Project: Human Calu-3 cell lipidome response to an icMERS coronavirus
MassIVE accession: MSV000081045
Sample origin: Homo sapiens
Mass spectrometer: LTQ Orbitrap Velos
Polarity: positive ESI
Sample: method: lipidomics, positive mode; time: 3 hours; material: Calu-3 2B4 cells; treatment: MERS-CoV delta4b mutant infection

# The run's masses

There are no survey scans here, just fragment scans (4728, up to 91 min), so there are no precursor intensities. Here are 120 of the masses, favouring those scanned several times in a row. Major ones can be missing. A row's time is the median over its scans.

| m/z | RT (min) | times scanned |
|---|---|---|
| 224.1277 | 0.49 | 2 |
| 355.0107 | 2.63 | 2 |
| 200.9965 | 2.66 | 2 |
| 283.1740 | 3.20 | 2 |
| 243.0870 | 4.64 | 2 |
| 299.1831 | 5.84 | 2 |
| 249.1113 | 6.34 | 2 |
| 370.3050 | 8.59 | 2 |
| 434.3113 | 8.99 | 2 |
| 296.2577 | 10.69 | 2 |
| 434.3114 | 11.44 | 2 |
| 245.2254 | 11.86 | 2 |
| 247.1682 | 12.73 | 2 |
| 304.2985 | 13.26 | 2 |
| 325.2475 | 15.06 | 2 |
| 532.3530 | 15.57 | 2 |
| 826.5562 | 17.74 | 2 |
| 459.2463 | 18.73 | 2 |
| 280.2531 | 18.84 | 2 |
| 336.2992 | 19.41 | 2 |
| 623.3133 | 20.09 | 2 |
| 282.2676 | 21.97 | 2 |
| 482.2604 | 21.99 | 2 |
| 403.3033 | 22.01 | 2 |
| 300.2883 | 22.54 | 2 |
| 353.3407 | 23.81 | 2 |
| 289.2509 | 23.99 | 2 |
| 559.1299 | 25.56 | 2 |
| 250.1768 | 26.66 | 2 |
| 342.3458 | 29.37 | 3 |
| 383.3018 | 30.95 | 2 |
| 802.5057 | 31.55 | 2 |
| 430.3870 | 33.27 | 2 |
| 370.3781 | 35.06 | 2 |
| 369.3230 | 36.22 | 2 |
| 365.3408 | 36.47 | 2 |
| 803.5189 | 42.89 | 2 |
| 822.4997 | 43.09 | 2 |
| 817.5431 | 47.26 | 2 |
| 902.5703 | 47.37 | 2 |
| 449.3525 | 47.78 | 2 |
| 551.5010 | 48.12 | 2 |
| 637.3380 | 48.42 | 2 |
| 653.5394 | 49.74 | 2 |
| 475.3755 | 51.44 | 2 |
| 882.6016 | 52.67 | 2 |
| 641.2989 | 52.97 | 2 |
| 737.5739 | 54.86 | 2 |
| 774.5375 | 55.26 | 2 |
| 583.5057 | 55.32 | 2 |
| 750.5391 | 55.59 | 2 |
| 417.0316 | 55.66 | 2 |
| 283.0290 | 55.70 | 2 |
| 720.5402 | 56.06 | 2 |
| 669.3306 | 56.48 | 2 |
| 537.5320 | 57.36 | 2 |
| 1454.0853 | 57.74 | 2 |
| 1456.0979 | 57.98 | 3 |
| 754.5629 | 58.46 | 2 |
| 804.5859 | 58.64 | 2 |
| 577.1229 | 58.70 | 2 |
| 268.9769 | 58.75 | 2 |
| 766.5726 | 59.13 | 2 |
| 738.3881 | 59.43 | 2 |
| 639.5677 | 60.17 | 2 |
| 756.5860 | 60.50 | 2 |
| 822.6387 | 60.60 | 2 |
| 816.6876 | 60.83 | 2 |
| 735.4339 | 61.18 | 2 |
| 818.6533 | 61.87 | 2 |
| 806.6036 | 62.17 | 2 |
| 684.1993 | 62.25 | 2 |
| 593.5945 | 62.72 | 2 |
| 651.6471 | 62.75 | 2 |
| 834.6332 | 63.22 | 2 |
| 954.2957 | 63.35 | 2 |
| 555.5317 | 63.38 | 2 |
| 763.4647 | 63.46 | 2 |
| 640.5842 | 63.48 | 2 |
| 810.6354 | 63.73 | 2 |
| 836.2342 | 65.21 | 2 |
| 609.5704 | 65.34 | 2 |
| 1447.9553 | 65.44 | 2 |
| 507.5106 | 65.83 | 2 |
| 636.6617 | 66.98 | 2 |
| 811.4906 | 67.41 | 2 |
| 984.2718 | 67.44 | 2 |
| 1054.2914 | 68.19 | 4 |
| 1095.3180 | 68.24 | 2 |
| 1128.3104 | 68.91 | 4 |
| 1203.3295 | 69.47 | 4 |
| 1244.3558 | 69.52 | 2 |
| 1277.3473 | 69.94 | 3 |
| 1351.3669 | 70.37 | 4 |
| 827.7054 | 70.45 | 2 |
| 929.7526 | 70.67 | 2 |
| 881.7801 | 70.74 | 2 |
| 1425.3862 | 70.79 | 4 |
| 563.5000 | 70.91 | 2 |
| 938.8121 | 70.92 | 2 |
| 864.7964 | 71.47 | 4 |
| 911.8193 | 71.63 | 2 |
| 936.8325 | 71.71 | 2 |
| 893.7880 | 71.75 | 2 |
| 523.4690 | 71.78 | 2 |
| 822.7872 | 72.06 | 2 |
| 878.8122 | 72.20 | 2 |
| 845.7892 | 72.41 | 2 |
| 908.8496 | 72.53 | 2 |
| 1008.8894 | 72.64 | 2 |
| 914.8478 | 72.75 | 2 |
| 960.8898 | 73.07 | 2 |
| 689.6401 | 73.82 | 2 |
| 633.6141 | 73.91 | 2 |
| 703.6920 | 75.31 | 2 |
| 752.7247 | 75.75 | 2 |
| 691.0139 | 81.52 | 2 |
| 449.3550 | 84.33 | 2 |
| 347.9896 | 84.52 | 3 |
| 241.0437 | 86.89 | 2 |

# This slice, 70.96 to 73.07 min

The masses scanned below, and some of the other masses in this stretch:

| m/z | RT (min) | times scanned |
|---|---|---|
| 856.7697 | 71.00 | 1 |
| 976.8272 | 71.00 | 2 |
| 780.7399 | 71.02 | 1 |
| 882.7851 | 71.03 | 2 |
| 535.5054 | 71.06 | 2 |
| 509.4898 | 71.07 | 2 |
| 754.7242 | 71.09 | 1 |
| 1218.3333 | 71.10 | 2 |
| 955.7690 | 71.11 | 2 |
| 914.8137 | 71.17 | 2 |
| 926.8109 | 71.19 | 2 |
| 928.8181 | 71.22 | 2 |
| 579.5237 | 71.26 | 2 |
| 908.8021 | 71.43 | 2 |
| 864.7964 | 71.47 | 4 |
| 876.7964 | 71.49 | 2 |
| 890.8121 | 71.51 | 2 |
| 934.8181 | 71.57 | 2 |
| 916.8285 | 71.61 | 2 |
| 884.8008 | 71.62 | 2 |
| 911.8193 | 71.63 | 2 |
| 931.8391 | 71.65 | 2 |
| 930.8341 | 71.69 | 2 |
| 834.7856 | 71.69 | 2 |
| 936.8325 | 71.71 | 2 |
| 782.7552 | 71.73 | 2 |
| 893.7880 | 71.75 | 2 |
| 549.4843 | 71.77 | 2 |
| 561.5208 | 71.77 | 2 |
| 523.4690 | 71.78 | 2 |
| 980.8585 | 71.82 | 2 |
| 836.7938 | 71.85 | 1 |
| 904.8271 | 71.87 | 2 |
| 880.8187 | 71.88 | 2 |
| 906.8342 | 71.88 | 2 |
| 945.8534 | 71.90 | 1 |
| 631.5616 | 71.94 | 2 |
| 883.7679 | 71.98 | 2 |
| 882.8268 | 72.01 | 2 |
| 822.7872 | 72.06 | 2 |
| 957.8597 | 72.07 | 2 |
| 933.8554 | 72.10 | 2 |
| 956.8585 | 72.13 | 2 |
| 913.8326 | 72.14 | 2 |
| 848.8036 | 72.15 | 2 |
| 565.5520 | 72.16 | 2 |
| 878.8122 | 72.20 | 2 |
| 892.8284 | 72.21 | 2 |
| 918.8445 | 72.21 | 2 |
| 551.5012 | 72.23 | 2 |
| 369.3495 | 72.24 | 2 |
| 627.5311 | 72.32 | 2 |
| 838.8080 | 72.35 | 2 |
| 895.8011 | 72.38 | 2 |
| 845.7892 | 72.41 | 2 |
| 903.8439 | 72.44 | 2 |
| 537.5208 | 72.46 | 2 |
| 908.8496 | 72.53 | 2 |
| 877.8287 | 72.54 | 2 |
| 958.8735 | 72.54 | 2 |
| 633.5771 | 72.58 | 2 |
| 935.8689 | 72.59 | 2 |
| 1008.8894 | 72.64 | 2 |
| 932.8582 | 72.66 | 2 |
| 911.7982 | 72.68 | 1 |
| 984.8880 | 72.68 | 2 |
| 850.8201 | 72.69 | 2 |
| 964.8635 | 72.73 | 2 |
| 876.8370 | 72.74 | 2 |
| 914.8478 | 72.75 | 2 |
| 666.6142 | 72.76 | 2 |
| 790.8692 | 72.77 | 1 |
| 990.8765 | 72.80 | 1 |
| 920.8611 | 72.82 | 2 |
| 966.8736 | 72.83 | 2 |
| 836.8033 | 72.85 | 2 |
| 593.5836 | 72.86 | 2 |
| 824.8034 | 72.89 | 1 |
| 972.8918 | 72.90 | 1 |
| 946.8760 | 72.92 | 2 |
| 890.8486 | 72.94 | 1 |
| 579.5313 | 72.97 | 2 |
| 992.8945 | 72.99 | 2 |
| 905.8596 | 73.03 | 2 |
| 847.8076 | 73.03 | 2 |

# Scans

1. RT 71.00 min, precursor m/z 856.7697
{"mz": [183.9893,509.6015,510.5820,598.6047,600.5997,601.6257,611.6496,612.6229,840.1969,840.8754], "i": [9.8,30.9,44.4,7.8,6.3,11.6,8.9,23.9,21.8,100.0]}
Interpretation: Best ion formula, uncertain: C55H102NO5+. A better scan would help confirm this.

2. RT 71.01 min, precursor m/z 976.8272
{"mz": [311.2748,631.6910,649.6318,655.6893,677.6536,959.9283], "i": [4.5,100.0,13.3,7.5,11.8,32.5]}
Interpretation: Best ion formula, uncertain: C63H110NO6+. A better scan would help confirm this.

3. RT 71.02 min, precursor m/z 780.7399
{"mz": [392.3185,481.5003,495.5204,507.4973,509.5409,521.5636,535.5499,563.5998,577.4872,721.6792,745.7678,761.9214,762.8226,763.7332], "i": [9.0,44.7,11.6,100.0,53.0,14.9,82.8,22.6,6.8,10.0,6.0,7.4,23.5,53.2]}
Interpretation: Best ion formula, uncertain: C49H98NO5+.

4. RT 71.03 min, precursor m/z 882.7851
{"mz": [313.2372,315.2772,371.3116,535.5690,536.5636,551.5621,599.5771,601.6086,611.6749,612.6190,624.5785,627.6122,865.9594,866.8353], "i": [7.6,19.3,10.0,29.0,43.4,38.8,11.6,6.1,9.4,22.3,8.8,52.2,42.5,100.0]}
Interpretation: Best ion formula, uncertain: C57H104NO5+. A better scan would help confirm this.

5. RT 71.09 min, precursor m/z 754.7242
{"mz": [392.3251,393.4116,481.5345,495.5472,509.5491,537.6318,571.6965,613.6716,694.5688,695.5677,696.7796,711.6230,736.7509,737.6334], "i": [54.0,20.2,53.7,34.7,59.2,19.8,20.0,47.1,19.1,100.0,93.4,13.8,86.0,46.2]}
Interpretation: Best ion formula, uncertain: C47H96NO5+.

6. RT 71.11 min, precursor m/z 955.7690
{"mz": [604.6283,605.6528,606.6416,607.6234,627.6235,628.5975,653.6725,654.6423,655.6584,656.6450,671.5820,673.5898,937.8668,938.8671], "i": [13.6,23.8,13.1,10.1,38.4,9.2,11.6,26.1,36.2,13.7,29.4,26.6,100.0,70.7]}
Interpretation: The ion is C61H104NaO6+. A better scan would help confirm this.

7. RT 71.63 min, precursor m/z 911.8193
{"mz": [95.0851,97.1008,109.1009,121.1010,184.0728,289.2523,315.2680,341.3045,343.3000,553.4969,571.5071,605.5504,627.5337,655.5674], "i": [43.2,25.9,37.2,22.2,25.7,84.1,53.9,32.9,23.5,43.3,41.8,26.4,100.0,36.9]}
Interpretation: Fragments with one fitting formula: 121.1010 C9H13+, 109.1009 C8H13+, 97.1008 C7H13+, 95.0851 C7H11+.

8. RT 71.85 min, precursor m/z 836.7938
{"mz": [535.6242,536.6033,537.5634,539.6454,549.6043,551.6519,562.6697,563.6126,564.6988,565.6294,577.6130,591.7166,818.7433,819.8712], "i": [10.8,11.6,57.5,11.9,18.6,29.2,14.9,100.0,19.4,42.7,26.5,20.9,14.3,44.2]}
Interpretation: Best ion formula, uncertain: C53H104NO5+. What was isolated is the M+2 isotope of that ion.

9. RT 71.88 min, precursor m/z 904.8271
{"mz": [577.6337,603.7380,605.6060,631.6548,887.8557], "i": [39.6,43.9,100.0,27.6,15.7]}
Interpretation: Best ion formula, uncertain: C57H110NO6+. A better scan would help confirm this.

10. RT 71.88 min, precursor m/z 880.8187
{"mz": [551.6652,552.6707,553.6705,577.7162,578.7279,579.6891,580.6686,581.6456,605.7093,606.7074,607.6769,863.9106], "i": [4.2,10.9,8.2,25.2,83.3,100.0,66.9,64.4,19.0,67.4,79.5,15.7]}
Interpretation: Best ion formula, uncertain: C55H108NO6+. What was isolated is the M+2 isotope of that ion.

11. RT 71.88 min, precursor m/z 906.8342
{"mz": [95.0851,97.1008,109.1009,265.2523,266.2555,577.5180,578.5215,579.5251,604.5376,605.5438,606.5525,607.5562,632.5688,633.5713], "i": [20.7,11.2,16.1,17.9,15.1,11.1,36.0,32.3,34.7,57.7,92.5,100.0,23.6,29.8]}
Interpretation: The ion is C57H110NO6+. What was isolated is the M+2 isotope of that ion.

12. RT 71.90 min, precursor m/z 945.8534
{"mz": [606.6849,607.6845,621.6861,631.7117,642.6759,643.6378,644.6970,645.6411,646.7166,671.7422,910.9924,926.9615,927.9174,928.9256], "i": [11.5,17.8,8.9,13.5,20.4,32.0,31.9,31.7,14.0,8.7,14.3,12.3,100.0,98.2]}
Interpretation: Best ion formula, uncertain: C59H113N2O6+. This ion alone may not settle the call.

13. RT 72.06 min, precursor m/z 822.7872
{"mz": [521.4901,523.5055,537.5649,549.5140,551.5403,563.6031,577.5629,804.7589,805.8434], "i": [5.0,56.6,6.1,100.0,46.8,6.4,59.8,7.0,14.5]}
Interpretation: Best ion formula, uncertain: C52H104NO5+. A better scan would help confirm this.

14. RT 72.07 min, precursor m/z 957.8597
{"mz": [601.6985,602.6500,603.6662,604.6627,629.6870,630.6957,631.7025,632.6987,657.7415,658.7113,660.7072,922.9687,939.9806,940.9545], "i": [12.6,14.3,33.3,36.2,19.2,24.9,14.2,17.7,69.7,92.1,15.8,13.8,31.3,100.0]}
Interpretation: The ion is C61H114NO6+. What was isolated is the M+1 isotope of that ion.

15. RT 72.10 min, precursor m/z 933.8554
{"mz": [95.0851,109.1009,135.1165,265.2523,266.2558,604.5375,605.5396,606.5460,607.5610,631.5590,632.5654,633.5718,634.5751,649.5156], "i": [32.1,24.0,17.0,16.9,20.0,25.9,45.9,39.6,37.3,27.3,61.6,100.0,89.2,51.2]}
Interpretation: Best ion formula, uncertain: C58H113N2O6+. This ion alone may not settle the call. Estimated probability 0.77.
Annotated peaks: 95.0851 C7H11+; 109.1009 C8H13+; 135.1165 C10H15+; 265.2523 C18H33O+; 605.5396 C38H71NO4+•; 606.5460 C38H72NO4+; 631.5590 C36H75N2O6+; 634.5751 C40H76NO4+

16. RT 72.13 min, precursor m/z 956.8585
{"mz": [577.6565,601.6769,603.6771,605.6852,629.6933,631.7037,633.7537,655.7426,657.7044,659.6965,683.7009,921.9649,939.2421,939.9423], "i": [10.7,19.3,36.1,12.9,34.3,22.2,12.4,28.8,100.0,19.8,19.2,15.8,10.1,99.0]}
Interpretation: Best ion formula, uncertain: C61H114NO6+.

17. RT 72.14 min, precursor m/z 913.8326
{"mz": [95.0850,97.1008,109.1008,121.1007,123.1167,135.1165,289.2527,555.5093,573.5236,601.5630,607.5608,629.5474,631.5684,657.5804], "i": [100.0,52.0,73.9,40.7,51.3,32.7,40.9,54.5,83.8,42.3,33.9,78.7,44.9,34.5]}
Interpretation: Fragments with one fitting formula: 135.1165 C10H15+, 123.1167 C9H15+, 121.1007 C9H13+, 109.1008 C8H13+, 97.1008 C7H13+, 95.0850 C7H11+.

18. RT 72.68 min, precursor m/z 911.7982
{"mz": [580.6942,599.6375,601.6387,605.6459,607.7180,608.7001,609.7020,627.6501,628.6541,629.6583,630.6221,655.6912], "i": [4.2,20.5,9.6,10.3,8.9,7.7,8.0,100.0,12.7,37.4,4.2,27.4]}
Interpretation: The ion is C57H108NaO6+. A better scan would help confirm this.

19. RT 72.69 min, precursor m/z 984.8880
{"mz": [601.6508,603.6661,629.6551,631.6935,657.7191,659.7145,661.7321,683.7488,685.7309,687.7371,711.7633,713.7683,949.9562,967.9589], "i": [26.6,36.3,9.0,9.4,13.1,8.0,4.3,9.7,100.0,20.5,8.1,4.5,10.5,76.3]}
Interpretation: Best ion formula, uncertain: C63H118NO6+. A better scan would help confirm this.

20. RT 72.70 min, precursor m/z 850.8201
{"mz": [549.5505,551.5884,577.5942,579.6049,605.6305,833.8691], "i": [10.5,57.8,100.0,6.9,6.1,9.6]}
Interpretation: Best ion formula, uncertain: C54H108NO5+. A better scan would help confirm this.

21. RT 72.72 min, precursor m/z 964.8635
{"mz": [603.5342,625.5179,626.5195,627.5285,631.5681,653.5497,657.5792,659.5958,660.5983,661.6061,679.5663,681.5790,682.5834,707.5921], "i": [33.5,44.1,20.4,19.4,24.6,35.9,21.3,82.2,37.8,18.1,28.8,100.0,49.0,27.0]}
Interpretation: Best ion formula, uncertain: C63H114NO5+. A better scan would help confirm this. Estimated probability 0.73.
Annotated peaks: 603.5342 C39H71O4+; 625.5179 C41H69O4+; 653.5497 C43H73O4+; 657.5792 C43H77O4+; 659.5958 C43H79O4+; 679.5663 C45H75O4+; 681.5790 C45H77O4+

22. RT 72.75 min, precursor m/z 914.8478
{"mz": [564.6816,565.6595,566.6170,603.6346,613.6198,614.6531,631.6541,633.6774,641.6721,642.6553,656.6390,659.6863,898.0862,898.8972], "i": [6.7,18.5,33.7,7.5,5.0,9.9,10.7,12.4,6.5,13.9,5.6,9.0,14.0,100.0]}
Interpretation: Best ion formula, uncertain: C59H112NO5+. A better scan would help confirm this. Some main peaks are unassigned, so the spectrum may be mixed.

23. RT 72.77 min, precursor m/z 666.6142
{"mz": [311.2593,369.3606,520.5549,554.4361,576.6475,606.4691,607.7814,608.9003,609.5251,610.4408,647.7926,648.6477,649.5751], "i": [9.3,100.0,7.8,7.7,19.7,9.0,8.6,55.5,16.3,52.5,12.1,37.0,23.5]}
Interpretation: Best ion formula, uncertain: C45H80NO2+. A better scan would help confirm this.

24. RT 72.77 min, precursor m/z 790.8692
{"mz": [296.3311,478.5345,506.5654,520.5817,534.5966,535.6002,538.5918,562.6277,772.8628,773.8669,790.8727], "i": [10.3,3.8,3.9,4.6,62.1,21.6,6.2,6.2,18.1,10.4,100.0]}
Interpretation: Tentatively N,N-dioctadecyloctadecan-1-amine oxide, CCCCCCCCCCCCCCCCCC[N+]([O-])(CCCCCCCCCCCCCCCCCC)CCCCCCCCCCCCCCCCCC or a related isomer (C54H111NO, [M+H]+). Estimated probability 0.60.
Annotated peaks: 296.3311 C20H42N+; 478.5345 C33H68N+; 506.5654 C35H72N+; 520.5817 C36H74N+; 534.5966 C37H76N+; 538.5918 C36H76NO+; 562.6277 C39H80N+; 772.8628 C54H110N+ loss of H2O; 790.8727 C54H112NO+ precursor

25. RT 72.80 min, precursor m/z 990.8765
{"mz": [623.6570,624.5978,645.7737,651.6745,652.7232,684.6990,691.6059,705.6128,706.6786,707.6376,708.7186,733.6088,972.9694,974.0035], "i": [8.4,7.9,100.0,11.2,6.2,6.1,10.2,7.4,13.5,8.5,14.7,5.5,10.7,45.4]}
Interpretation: Best ion formula, uncertain: C65H116NO5+. A better scan would help confirm this.

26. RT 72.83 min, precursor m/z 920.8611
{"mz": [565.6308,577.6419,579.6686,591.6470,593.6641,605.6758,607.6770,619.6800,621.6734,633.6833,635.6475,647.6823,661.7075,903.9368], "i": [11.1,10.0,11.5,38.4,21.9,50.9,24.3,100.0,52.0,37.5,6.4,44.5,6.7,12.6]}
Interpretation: Best ion formula, uncertain: C58H114NO6+. A better scan would help confirm this.

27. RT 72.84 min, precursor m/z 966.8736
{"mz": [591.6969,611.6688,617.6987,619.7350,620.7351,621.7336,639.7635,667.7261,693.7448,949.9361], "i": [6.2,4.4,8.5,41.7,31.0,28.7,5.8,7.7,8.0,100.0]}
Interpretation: Best ion formula, uncertain: C63H114NO5+. What was isolated is the M+2 isotope of that ion.

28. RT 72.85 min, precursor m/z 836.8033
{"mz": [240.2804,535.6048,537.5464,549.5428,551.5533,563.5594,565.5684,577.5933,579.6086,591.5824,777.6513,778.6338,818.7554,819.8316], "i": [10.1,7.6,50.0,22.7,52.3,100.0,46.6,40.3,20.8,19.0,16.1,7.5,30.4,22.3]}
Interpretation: Best ion formula, uncertain: C53H106NO5+.

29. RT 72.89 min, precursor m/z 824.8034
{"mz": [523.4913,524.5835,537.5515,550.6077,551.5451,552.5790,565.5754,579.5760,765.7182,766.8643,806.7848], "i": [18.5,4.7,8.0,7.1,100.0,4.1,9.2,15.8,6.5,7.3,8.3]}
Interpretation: Best ion formula, uncertain: C52H106NO5+. A better scan would help confirm this.

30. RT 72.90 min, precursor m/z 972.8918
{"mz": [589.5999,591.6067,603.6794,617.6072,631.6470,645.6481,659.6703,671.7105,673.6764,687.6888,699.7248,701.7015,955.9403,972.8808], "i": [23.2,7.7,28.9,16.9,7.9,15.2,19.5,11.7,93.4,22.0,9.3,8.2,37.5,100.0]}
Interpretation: Best ion formula, uncertain: C62H118NO6+.

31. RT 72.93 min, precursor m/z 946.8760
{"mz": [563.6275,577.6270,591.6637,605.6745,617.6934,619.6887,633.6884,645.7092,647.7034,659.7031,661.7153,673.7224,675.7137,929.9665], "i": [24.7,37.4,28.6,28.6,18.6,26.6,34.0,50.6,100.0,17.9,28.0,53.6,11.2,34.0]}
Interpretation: Best ion formula, uncertain: C60H116NO6+.
Annotated peaks: 577.6270 C40H81O+; 617.6934 C44H89+; 633.6884 C44H89O+; 647.7034 C45H91O+; 659.7031 C46H91O+; 673.7224 C47H93O+

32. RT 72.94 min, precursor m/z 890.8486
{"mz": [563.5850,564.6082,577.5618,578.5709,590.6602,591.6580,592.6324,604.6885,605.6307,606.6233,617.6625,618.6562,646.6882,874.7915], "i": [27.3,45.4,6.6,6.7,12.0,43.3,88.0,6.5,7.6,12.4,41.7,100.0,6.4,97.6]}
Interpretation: Best ion formula, uncertain: C57H112NO5+.

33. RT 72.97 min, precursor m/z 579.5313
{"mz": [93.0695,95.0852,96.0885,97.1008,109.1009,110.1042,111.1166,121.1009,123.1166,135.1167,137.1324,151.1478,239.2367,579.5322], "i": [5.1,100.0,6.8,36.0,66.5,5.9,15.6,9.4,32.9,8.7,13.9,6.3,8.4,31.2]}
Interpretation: Best ion formula, uncertain: C37H71O4+.
Annotated peaks: 93.0695 C7H9+; 95.0852 C7H11+; 97.1008 C7H13+; 109.1009 C8H13+; 111.1166 C8H15+; 121.1009 C9H13+; 123.1166 C9H15+; 135.1167 C10H15+; 137.1324 C10H17+; 151.1478 C11H19+; 239.2367 C16H31O+; 579.5322 C37H71O4+ precursor

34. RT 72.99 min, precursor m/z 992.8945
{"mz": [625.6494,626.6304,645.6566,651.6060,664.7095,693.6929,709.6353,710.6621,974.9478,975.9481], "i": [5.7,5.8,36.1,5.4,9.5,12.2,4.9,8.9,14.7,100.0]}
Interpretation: Best ion formula, uncertain: C65H118NO5+. A better scan would help confirm this.

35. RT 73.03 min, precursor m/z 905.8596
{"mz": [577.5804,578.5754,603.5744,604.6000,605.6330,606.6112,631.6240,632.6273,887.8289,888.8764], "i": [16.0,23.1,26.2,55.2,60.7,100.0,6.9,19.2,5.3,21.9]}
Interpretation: Best ion formula, uncertain: C57H113N2O5+. A better scan would help confirm this.

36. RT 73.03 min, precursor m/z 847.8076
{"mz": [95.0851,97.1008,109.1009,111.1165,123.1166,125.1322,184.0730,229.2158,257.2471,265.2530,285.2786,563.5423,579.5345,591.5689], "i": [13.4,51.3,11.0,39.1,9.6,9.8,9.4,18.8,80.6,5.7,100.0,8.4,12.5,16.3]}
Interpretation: Best ion formula, uncertain: C55H107O5+.
Annotated peaks: 95.0851 C7H11+; 97.1008 C7H13+; 109.1009 C8H13+; 111.1165 C8H15+; 123.1166 C9H15+; 125.1322 C9H17+; 229.2158 C14H29O2+; 257.2471 C16H33O2+; 265.2530 C18H33O+; 285.2786 C18H37O2+; 579.5345 C37H71O4+; 591.5689 C39H75O3+

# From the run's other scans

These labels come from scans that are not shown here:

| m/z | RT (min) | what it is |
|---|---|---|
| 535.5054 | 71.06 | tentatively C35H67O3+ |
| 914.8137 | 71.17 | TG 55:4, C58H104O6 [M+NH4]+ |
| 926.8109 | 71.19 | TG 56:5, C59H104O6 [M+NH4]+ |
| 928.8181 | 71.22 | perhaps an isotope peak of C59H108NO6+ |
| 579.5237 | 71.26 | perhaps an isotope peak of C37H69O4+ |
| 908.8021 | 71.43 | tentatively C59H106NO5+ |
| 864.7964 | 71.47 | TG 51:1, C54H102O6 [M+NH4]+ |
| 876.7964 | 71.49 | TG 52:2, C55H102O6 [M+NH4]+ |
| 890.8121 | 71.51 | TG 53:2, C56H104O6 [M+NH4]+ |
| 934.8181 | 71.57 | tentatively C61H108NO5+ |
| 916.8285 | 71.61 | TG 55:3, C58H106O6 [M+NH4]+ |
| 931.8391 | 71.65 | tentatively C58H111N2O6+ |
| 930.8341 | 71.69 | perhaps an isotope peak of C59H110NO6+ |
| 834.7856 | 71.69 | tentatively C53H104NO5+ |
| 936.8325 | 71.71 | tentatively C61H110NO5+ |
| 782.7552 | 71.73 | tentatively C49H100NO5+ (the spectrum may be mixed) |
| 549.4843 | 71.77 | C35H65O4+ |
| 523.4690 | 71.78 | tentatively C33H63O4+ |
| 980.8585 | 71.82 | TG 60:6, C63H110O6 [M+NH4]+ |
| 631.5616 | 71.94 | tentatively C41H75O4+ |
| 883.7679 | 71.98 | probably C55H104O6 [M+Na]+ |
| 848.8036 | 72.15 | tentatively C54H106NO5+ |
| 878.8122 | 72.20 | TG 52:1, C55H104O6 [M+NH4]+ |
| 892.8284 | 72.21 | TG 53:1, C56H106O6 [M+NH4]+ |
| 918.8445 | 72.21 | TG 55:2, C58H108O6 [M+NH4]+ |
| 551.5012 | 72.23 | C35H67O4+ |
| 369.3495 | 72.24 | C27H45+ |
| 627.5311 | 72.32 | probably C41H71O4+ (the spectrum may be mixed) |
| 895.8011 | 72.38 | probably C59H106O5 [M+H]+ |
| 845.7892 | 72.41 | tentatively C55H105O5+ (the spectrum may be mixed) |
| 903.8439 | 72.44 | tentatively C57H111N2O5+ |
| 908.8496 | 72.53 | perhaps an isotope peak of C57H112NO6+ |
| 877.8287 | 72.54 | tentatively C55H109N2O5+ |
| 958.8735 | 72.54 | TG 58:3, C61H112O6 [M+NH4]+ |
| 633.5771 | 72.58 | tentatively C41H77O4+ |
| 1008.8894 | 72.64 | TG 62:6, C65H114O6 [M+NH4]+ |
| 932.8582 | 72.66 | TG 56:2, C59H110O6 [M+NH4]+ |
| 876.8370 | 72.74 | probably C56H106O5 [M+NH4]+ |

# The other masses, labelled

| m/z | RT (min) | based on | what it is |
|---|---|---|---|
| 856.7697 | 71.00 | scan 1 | tentatively C55H102NO5+ |
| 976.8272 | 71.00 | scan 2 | tentatively C63H110NO6+ |
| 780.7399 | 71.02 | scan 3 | tentatively C49H98NO5+ |
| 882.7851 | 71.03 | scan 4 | tentatively C57H104NO5+ |
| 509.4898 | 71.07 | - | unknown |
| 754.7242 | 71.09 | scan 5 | tentatively C47H96NO5+ |
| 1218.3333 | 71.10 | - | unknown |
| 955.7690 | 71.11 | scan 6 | probably C61H104NaO6+ |
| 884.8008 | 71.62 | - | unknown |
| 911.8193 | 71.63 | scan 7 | unknown |
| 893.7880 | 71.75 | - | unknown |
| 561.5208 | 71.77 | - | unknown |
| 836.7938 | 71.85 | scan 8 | perhaps an isotope peak of C53H104NO5+ |
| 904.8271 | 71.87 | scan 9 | tentatively C57H110NO6+ |
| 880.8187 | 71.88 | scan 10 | perhaps an isotope peak of C55H108NO6+ |
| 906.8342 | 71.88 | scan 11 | perhaps an isotope peak of C57H110NO6+ |
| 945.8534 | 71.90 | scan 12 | tentatively C59H113N2O6+ |
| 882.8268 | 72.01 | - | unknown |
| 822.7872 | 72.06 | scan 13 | tentatively C52H104NO5+ |
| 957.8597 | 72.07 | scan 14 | perhaps an isotope peak of C61H114NO6+ |
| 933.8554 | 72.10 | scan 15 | tentatively C58H113N2O6+ |
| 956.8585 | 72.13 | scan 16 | tentatively C61H114NO6+ |
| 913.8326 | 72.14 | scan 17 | unknown |
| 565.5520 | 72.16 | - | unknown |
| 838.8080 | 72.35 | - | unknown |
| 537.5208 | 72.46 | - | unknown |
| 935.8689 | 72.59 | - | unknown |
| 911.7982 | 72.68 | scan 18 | probably C57H108NaO6+ |
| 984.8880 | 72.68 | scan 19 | tentatively C63H118NO6+ |
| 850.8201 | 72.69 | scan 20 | tentatively C54H108NO5+ |
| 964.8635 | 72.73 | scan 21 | tentatively C63H114NO5+ |
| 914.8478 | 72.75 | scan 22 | tentatively C59H112NO5+ (the spectrum may be mixed) |
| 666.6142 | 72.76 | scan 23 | tentatively C45H80NO2+ |
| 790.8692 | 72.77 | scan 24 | tentatively N,N-dioctadecyloctadecan-1-amine oxide or an isomer, C54H111NO [M+H]+, usually a lab contaminant |
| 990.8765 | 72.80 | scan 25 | tentatively C65H116NO5+ |
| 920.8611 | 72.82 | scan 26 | tentatively C58H114NO6+ |
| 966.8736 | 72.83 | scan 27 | perhaps an isotope peak of C63H114NO5+ |
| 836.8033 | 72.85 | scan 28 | tentatively C53H106NO5+ |
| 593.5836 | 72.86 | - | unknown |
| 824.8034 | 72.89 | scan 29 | tentatively C52H106NO5+ |
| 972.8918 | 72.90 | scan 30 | tentatively C62H118NO6+ |
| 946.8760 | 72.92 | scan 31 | tentatively C60H116NO6+ |
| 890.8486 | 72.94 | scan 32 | tentatively C57H112NO5+ |
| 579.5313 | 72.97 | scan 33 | tentatively C37H71O4+ |
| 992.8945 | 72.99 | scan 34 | tentatively C65H118NO5+ |
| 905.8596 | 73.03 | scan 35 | tentatively C57H113N2O5+ |
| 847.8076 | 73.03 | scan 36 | tentatively C55H107O5+ |